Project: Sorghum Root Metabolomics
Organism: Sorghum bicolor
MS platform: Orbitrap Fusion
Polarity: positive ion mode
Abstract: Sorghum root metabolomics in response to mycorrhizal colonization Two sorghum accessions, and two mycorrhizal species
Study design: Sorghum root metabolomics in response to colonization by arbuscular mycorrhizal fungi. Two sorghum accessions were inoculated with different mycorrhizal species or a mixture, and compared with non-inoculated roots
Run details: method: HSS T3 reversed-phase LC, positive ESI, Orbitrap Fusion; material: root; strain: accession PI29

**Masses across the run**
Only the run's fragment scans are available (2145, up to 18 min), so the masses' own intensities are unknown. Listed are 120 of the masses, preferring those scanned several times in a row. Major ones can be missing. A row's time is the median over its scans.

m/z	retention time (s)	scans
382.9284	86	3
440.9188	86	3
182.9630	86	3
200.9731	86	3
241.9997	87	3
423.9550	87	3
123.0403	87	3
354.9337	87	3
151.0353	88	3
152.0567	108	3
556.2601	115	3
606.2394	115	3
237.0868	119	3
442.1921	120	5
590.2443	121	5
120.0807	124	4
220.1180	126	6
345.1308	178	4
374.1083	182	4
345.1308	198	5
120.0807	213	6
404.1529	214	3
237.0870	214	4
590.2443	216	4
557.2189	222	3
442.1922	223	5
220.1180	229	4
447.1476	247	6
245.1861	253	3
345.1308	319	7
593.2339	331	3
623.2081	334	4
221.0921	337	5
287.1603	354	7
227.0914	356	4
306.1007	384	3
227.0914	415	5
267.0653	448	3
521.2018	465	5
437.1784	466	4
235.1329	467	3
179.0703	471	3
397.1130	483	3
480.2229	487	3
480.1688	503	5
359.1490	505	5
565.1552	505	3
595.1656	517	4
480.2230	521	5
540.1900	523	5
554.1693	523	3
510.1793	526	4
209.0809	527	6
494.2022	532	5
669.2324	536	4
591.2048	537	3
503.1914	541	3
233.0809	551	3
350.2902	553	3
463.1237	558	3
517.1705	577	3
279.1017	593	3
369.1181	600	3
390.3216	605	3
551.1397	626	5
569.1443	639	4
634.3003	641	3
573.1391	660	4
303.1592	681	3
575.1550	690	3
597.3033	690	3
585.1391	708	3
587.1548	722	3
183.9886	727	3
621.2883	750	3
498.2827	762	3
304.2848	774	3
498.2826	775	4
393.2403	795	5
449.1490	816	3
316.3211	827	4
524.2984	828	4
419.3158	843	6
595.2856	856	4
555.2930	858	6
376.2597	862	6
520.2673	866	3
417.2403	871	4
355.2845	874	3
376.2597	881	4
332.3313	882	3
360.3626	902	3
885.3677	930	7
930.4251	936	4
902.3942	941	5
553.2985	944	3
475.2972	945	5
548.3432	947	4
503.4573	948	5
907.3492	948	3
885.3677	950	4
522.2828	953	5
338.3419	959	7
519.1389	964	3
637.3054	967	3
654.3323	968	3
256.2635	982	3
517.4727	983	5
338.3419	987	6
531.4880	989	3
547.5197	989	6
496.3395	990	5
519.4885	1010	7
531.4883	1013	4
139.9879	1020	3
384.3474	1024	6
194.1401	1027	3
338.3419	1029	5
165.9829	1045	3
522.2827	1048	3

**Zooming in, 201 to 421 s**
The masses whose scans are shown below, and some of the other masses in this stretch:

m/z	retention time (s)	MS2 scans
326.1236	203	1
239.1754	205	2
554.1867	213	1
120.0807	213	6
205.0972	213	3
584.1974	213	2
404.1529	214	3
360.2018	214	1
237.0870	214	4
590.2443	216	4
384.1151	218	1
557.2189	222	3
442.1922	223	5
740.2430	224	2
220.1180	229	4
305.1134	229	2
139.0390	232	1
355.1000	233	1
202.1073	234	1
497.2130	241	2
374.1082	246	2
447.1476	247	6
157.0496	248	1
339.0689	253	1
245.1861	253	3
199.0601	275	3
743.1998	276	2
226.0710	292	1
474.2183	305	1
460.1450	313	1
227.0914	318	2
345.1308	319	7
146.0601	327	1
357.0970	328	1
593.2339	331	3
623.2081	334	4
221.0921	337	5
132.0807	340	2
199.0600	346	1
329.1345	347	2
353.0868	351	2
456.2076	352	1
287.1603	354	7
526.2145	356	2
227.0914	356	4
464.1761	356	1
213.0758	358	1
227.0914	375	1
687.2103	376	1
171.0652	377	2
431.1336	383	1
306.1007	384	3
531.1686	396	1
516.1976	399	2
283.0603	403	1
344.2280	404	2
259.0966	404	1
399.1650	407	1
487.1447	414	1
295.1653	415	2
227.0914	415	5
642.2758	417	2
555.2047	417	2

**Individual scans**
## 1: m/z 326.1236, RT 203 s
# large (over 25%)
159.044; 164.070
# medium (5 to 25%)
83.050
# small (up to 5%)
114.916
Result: Ion formula C15H20NO7+; adduct and structure open. Confidence 0.94.
Assigned peaks:
- 164.070 = C9H10NO2+ (C6H10O5 lost)
- 159.044 = C10H7O2+ (C5H13NO5 lost)

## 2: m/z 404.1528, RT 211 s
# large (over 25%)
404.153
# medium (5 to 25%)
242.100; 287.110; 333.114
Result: Ion C15H27NNaO10+, likely [M+Na]+ of C15H27NO10; structure open. Confidence 0.93.
Assigned peaks:
- 404.153 = precursor
- 333.114 = C12H22NaO9+ (C3H5NO lost)
- 287.110 = C11H20NaO7+ (C4H7NO3 lost)
- 242.100 = C9H17NNaO5+ (C6H10O5 lost)
Candidates for C15H27NO10 [M+Na]+, with the chance of each:
- CC(C)(COC1OC(CO)C(O)C(O)C1O)C(O)C(=O)NCCC(=O)O (0.19)
- something else (0.81)

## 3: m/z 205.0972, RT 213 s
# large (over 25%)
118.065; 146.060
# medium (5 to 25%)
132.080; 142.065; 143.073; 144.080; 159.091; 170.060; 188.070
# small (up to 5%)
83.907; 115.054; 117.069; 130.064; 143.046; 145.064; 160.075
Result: C11H12N2O2, seen as [M+H]+. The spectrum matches Tryptophan, NC(Cc1c[nH]c2ccccc12)C(=O)O (MSI level 2). Compound class: Indoles and derivatives.
Assigned peaks:
- 188.070 = C11H10NO2+ (NH3 lost)
- 170.060 = C11H8NO+ (H2O + NH3 lost)
- 160.075 = C10H10NO+ (CH3NO lost)
- 159.091 = C10H11N2+ tryptophan immonium
- 146.060 = C9H8NO+ (C2H5NO lost)
- 144.080 = C10H10N+ (CH3NO2 lost)
- 143.073 = C10H9N+•
- 142.065 = C10H8N+ (CH5NO2 lost)
- 132.080 = C9H10N+ (piece *Cc1c[nH]c2ccccc12)
- 130.064 = C9H8N+ indolylmethyl (quinolinium)
- 118.065 = C8H8N+ (piece *c1c[nH]c2ccccc12)
- 117.069 = C9H9+ (C2H4N2O2 lost)
- 115.054 = C9H7+ (C2H6N2O2 lost)

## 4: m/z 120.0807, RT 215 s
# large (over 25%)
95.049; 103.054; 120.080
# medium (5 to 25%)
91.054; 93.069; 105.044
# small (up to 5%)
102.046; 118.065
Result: Ion formula C8H10N+; adduct and structure open. Confidence 1.00.
Assigned peaks:
- 120.080 = precursor
- 103.054 = C8H7+ (NH3 lost)
- 93.069 = C7H9+ (HCN lost)
- 91.054 = C7H7+ (CH3N lost)

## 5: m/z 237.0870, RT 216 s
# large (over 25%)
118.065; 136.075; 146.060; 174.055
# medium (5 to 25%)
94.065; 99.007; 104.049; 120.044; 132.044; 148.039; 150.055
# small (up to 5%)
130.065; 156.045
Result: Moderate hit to Formylkynurenine, NC(CC(=O)c1ccccc1NC=O)C(=O)O; C11H12N2O4 as [M+H]+. The formula is firmer than the structure. Class: Organic oxygen compounds / Organooxygen compounds.
Assigned peaks:
- 174.055 = C10H8NO2+ (CH5NO2 lost)
- 150.055 = C8H8NO2+ (C3H5NO2 lost)
- 148.039 = C8H6NO2+ (C3H7NO2 lost)
- 146.060 = C9H8NO+ (C2H5NO3 lost)
- 136.075 = C8H10NO+ (C3H3NO3 lost)
- 132.044 = C8H6NO+ (C3H7NO3 lost)
- 130.065 = C9H8N+ (C2H5NO4 lost)
- 120.044 = C7H6NO+ (C4H7NO3 lost)
- 118.065 = C8H8N+ (C3H5NO4 lost)
- 104.049 = C7H6N+ (C4H7NO4 lost)
- 99.007 = C4H3O3+ (C7H10N2O lost)
- 94.065 = C6H8N+ (C5H5NO4 lost)

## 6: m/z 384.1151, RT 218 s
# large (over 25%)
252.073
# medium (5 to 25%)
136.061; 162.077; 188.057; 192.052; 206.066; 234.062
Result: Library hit: S-N6-succinyladenosine; C14H17N5O8; [M+H]+; OC(=O)C(CC(=O)O)Nc1ncnc2c1ncn2C1OC(CO)C(O)C1O. Class: Purine nucleosides.
Assigned peaks:
- 252.073 = C9H10N5O4+ (piece *n1cnc2c(NC(CC(=O)O)C(=O)O)ncnc21)
- 234.062 = C9H8N5O3+ (C5H10O5 lost)
- 192.052 = C7H6N5O2+ (C7H12O6 lost)
- 188.057 = C8H6N5O+ (C6H12O7 lost)
- 162.077 = C7H8N5+
- 136.061 = C5H6N5+ protonated adenine

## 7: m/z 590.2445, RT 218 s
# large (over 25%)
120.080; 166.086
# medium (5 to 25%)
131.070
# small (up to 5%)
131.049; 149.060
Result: Ion formula C26H40NO14+; adduct and structure open. Confidence 0.99. Likely class: Carboxylic acids and derivatives.
Assigned peaks:
- 166.086 = C9H12NO2+
- 149.060 = C9H9O2+
- 131.070 = C6H11O3+
- 120.080 = C8H10N+

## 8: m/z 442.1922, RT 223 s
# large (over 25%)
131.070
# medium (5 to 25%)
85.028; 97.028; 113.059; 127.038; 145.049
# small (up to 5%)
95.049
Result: Ion C17H32NO12+, likely [M+NH4]+ of C17H28O12; structure open. Confidence 0.99.
Assigned peaks:
- 145.049 = C6H9O4+
- 131.070 = C6H11O3+
- 127.038 = C6H7O3+
- 113.059 = C6H9O2+
- 97.028 = C5H5O2+
- 85.028 = C4H5O2+

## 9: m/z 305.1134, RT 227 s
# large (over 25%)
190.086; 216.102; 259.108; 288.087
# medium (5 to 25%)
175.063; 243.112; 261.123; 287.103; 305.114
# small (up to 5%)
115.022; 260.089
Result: Ion C15H17N2O5+, likely [M+H]+ of C15H16N2O5; structure open. Confidence 0.72.
Assigned peaks:
- 305.114 = precursor
- 288.087 = C15H14NO5+ (NH3 lost)
- 261.123 = C14H17N2O3+ (CO2 lost)
- 259.108 = C14H15N2O3+ (CH2O2 lost)
- 243.112 = C14H15N2O2+ (CH2O3 lost)
- 216.102 = C13H14NO2+ (C2H3NO3 lost)
- 190.086 = C11H12NO2+ (C4H5NO3 lost)

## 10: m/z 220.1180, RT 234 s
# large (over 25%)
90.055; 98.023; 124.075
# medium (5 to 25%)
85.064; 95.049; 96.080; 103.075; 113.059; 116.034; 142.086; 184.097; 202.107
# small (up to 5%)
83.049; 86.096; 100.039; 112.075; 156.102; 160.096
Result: pantothenic acid, C9H17NO5, [M+H]+, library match (level 2). SMILES CC(C)(CO)C(O)C(=O)NCCC(=O)O. Belongs to Organic oxygen compounds > Organooxygen compounds.
Assigned peaks:
- 202.107 = C9H16NO4+ (H2O lost)
- 184.097 = C9H14NO3+ (2 H2O lost)
- 142.086 = C7H12NO2+ (C2H6O3 lost)
- 124.075 = C7H10NO+
- 116.034 = C4H6NO3+ (piece *C(=O)NCCC(=O)O)
- 98.023 = C4H4NO2+
- 95.049 = C6H7O+
- 90.055 = C3H8NO2+ (C6H10O3 lost)
- 85.064 = C5H9O+ (C4H9NO4 lost)

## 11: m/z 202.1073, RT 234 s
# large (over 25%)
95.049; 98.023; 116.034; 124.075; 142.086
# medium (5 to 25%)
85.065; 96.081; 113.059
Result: Ion formula C9H16NO4+; adduct and structure open. Confidence 1.00.
Assigned peaks:
- 142.086 = C7H12NO2+ (C2H4O2 lost)
- 124.075 = C7H10NO+ (C2H6O3 lost)
- 116.034 = C4H6NO3+ (C5H10O lost)
- 113.059 = C6H9O2+ (C3H7NO2 lost)
- 98.023 = C4H4NO2+ (C5H12O2 lost)
- 96.081 = C6H10N+ (C3H6O4 lost)
- 95.049 = C6H7O+ (C3H9NO3 lost)
- 85.065 = C5H9O+ (C4H7NO3 lost)

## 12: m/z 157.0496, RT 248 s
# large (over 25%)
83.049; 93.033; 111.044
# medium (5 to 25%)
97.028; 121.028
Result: Ion formula C7H9O4+; adduct and structure open. Confidence 1.00.
Assigned peaks:
- 121.028 = C7H5O2+ (2 H2O lost)
- 111.044 = C6H7O2+ (CH2O2 lost)
- 97.028 = C5H5O2+ (C2H4O2 lost)
- 93.033 = C6H5O+ (CH2O2 + H2O lost)
- 83.049 = C5H7O+ (C2H2O3 lost)

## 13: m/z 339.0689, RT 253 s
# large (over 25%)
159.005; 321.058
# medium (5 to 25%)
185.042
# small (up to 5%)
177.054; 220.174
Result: Ion C13H16NaO9+, likely [M+Na]+ of C13H16O9; structure open. Confidence 0.99.
Assigned peaks:
- 321.058 = C13H14NaO8+ (H2O lost)
- 185.042 = C6H10NaO5+ (C7H6O4 lost)
- 159.005 = C7H4NaO3+ (C6H12O6 lost)

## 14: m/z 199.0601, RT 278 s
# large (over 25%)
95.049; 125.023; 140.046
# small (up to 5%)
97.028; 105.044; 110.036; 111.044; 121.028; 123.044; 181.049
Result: C9H10O5, [M+H]+: Syringic acid or an isomer (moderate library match). COc1cc(C(=O)O)cc(OC)c1O. (Benzenoids / Benzene and substituted derivatives).
Assigned peaks:
- 181.049 = C9H9O4+ (H2O lost)
- 140.046 = C7H8O3+•
- 125.023 = C6H5O3+ (C3H6O2 lost)
- 123.044 = C7H7O2+ (C2H4O3 lost)
- 121.028 = C7H5O2+ (C2H6O3 lost)
- 111.044 = C6H7O2+ (C3H4O3 lost)
- 97.028 = C5H5O2+ (C4H6O3 lost)
- 95.049 = C6H7O+ (C3H4O4 lost)

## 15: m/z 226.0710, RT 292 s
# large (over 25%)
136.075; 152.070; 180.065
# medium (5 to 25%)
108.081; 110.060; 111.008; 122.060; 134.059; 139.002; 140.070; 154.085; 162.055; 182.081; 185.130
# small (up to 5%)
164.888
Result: Ion C10H12NO5+, likely [M+H]+ of C10H11NO5; structure open. Confidence 0.90.
Assigned peaks:
- 182.081 = C9H12NO3+ (CO2 lost)
- 180.065 = C9H10NO3+ (CH2O2 lost)
- 162.055 = C9H8NO2+ (CH2O2 + H2O lost)
- 154.085 = C8H12NO2+ (C2O3 lost)
- 152.070 = C8H10NO2+ (C2H2O3 lost)
- 140.070 = C7H10NO2+ (C3H2O3 lost)
- 136.075 = C8H10NO+ (C2H2O4 lost)
- 134.059 = C8H8NO+ (C2H4O4 lost)
- 122.060 = C7H8NO+ (C3H4O4 lost)
- 111.008 = C5H3O3+ (C5H9NO2 lost)
- 110.060 = C6H8NO+ (C4H4O4 lost)
- 108.081 = C7H10N+ (C3H2O5 lost)

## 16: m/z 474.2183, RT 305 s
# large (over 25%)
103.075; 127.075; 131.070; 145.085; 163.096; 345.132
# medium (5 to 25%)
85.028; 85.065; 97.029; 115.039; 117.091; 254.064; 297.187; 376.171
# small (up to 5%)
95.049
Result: Ion C18H36NO13+, likely [M+NH4]+ of C18H32O13; structure open. Confidence 0.97.
Assigned peaks:
- 163.096 = C7H15O4+
- 145.085 = C7H13O3+
- 131.070 = C6H11O3+
- 127.075 = C7H11O2+
- 117.091 = C6H13O2+
- 115.039 = C5H7O3+
- 103.075 = C5H11O2+
- 97.029 = C5H5O2+
- 95.049 = C6H7O+
- 85.065 = C5H9O+
- 85.028 = C4H5O2+

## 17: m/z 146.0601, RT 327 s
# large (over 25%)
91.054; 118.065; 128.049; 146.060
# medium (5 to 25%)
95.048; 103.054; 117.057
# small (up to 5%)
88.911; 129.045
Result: Ion formula C9H8NO+; adduct and structure open. Possibly formed in the source. Confidence 1.00.
Assigned peaks:
- 146.060 = precursor
- 128.049 = C9H6N+ (H2O lost)
- 118.065 = C8H8N+ (CO lost)
- 117.057 = C8H7N+•
- 103.054 = C8H7+ (HNCO lost)
- 91.054 = C7H7+ (C2HNO lost)

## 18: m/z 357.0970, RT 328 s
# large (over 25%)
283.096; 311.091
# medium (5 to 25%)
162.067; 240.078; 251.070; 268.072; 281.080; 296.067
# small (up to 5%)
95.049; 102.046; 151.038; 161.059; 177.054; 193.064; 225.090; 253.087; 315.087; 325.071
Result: Ion formula C19H17O7+; adduct and structure open. Confidence 1.00.
Assigned peaks:
- 311.091 = C18H15O5+ (CH2O2 lost)
- 283.096 = C17H15O4+ (C2H2O3 lost)
- 281.080 = C17H13O4+ (C2H4O3 lost)
- 268.072 = C16H12O4+•
- 251.070 = C16H11O3+ (C3H6O4 lost)
- 193.064 = C14H9O+ (C5H8O6 lost)
- 177.054 = C10H9O3+ (C9H8O4 lost)

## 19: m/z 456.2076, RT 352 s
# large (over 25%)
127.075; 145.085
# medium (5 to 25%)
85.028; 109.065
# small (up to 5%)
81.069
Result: Ion C18H34NO12+, likely [M+NH4]+ of C18H30O12; structure open. Confidence 0.99.
Assigned peaks:
- 145.085 = C7H13O3+
- 127.075 = C7H11O2+
- 109.065 = C7H9O+
- 85.028 = C4H5O2+
- 81.069 = C6H9+

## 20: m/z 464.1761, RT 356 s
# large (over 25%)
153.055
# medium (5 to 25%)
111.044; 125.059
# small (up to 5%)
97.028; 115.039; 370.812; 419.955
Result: Ion C19H30NO12+, likely [M+NH4]+ of C19H26O12; structure open. Confidence 0.99. Likely class: Organooxygen compounds.
Assigned peaks:
- 153.055 = C8H9O3+
- 125.059 = C7H9O2+
- 115.039 = C5H7O3+
- 111.044 = C6H7O2+
- 97.028 = C5H5O2+
Candidates for C19H26O12 [M+NH4]+, with the chance of each:
- COc1cc(C=O)ccc1OC1OC(COC2OCC(O)C(O)C2O)C(O)C(O)C1O (in silico) (0.15)
- Bretschneideroside a, COc1cc(C=O)ccc1OC1OC(COC2OCC(O)(CO)C2O)C(O)C(O)C1O (0.06)
- something else (0.79)

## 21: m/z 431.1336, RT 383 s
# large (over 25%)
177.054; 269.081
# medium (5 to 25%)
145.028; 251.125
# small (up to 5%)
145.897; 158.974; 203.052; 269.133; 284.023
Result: Ion C22H23O9+, likely [M+H]+ of C22H22O9; structure open. Confidence 0.95.
Assigned peaks:
- 269.081 = C16H13O4+ (C6H10O5 lost)
- 177.054 = C10H9O3+
- 145.028 = C9H5O2+

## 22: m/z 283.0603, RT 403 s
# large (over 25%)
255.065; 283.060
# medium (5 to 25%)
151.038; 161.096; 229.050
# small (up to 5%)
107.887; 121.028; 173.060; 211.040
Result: Ion formula C16H11O5+; adduct and structure open. Confidence 1.00.
Assigned peaks:
- 283.060 = precursor
- 255.065 = C15H11O4+ (CO lost)
- 229.050 = C13H9O4+ (C3H2O lost)
- 151.038 = C8H7O3+ (C8H4O2 lost)
- 121.028 = C7H5O2+ (C9H6O3 lost)

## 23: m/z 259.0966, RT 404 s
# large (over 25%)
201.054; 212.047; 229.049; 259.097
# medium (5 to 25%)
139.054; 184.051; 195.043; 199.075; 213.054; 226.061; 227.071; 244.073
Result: Ion C15H15O4+, likely [M+H]+ of C15H14O4; structure open. Confidence 0.87.
Assigned peaks:
- 259.097 = precursor
- 244.073 = C14H12O4+•
- 229.049 = C13H9O4+ (C2H6 lost)
- 213.054 = C13H9O3+ (C2H6O lost)
- 212.047 = C13H8O3+•
- 201.054 = C12H9O3+ (C3H6O lost)
- 199.075 = C13H11O2+ (C2H4O2 lost)
- 195.043 = C13H7O2+
- 139.054 = C11H7+ (C4H8O4 lost)

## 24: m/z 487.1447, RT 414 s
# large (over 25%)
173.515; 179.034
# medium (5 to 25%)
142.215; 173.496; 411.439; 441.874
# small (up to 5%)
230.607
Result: Tentative composition C21H27O13+. Confidence 0.87.
Assigned peaks:
- 179.034 = C9H7O4+
Candidates for C21H26O13 [M+H]+, with the chance of each:
- 5,7-dihydroxychromone-7-O-rutinoside, CC1OC(OCC2OC(Oc3cc(O)c4c(=O)ccoc4c3)C(O)C(O)C2O)C(O)C(O)C1O (0.26)
- something else (0.74)

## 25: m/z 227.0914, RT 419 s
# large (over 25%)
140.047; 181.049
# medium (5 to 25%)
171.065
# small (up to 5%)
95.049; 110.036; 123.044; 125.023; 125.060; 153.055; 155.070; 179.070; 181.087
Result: Ion formula C11H15O5+; adduct and structure open. Confidence 1.00. Likely class: Organooxygen compounds.
Assigned peaks:
- 181.049 = C9H9O4+ (C2H6O lost)
- 171.065 = C8H11O4+ (C3H4O lost)
- 140.047 = C7H8O3+•
- 95.049 = C6H7O+ (C5H8O4 lost)

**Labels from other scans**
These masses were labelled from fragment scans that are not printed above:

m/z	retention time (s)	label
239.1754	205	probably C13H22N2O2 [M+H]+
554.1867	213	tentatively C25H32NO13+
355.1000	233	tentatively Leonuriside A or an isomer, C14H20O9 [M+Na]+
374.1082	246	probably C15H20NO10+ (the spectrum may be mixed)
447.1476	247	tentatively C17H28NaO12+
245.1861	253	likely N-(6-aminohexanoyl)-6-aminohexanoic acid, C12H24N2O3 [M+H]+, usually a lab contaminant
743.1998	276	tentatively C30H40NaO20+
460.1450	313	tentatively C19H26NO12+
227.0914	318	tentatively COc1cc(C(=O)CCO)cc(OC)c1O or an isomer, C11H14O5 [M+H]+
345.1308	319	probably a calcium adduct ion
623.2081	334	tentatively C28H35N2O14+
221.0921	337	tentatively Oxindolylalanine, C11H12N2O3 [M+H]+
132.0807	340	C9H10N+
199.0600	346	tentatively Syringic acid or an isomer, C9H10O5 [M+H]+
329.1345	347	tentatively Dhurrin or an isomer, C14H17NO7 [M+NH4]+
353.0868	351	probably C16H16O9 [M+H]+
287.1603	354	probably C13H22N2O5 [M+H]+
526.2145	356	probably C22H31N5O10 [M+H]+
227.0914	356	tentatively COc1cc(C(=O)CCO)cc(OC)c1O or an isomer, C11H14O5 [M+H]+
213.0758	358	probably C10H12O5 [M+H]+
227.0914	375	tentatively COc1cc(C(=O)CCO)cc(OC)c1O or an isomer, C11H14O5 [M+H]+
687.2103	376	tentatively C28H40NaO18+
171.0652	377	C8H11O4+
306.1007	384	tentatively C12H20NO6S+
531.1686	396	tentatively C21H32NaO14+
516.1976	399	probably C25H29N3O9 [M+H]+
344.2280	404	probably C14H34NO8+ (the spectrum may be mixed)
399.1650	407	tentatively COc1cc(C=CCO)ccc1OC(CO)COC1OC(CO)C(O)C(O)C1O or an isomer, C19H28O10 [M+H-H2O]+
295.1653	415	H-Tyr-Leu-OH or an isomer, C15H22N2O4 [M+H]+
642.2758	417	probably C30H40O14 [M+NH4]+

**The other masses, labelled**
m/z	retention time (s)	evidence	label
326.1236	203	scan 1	C15H20NO7+
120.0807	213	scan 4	C8H10N+
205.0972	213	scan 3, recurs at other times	putatively Tryptophan, C11H12N2O2 [M+H]+ (perhaps background, or a peak's tail)
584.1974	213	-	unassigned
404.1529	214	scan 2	probably C15H27NO10 [M+Na]+
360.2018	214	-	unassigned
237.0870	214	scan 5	tentatively Formylkynurenine or an isomer, C11H12N2O4 [M+H]+
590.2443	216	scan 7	C26H40NO14+
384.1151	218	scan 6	putatively S-N6-succinyladenosine, C14H17N5O8 [M+H]+
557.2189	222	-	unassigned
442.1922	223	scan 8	probably C17H28O12 [M+NH4]+
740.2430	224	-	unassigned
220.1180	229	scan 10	putatively pantothenic acid, C9H17NO5 [M+H]+
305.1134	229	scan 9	probably C15H16N2O5 [M+H]+
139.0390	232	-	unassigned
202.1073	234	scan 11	C9H16NO4+
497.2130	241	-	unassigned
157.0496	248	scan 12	C7H9O4+
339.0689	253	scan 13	probably C13H16O9 [M+Na]+
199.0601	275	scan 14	tentatively Syringic acid or an isomer, C9H10O5 [M+H]+
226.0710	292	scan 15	probably C10H11NO5 [M+H]+
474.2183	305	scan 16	probably C18H32O13 [M+NH4]+
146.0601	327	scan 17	C9H8NO+
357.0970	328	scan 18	C19H17O7+
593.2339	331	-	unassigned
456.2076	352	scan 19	probably C18H30O12 [M+NH4]+
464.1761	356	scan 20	probably C19H26O12 [M+NH4]+
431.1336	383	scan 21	probably C22H22O9 [M+H]+
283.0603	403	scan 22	C16H11O5+
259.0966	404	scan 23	probably C15H14O4 [M+H]+
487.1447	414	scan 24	tentatively C21H27O13+
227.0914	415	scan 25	C11H15O5+
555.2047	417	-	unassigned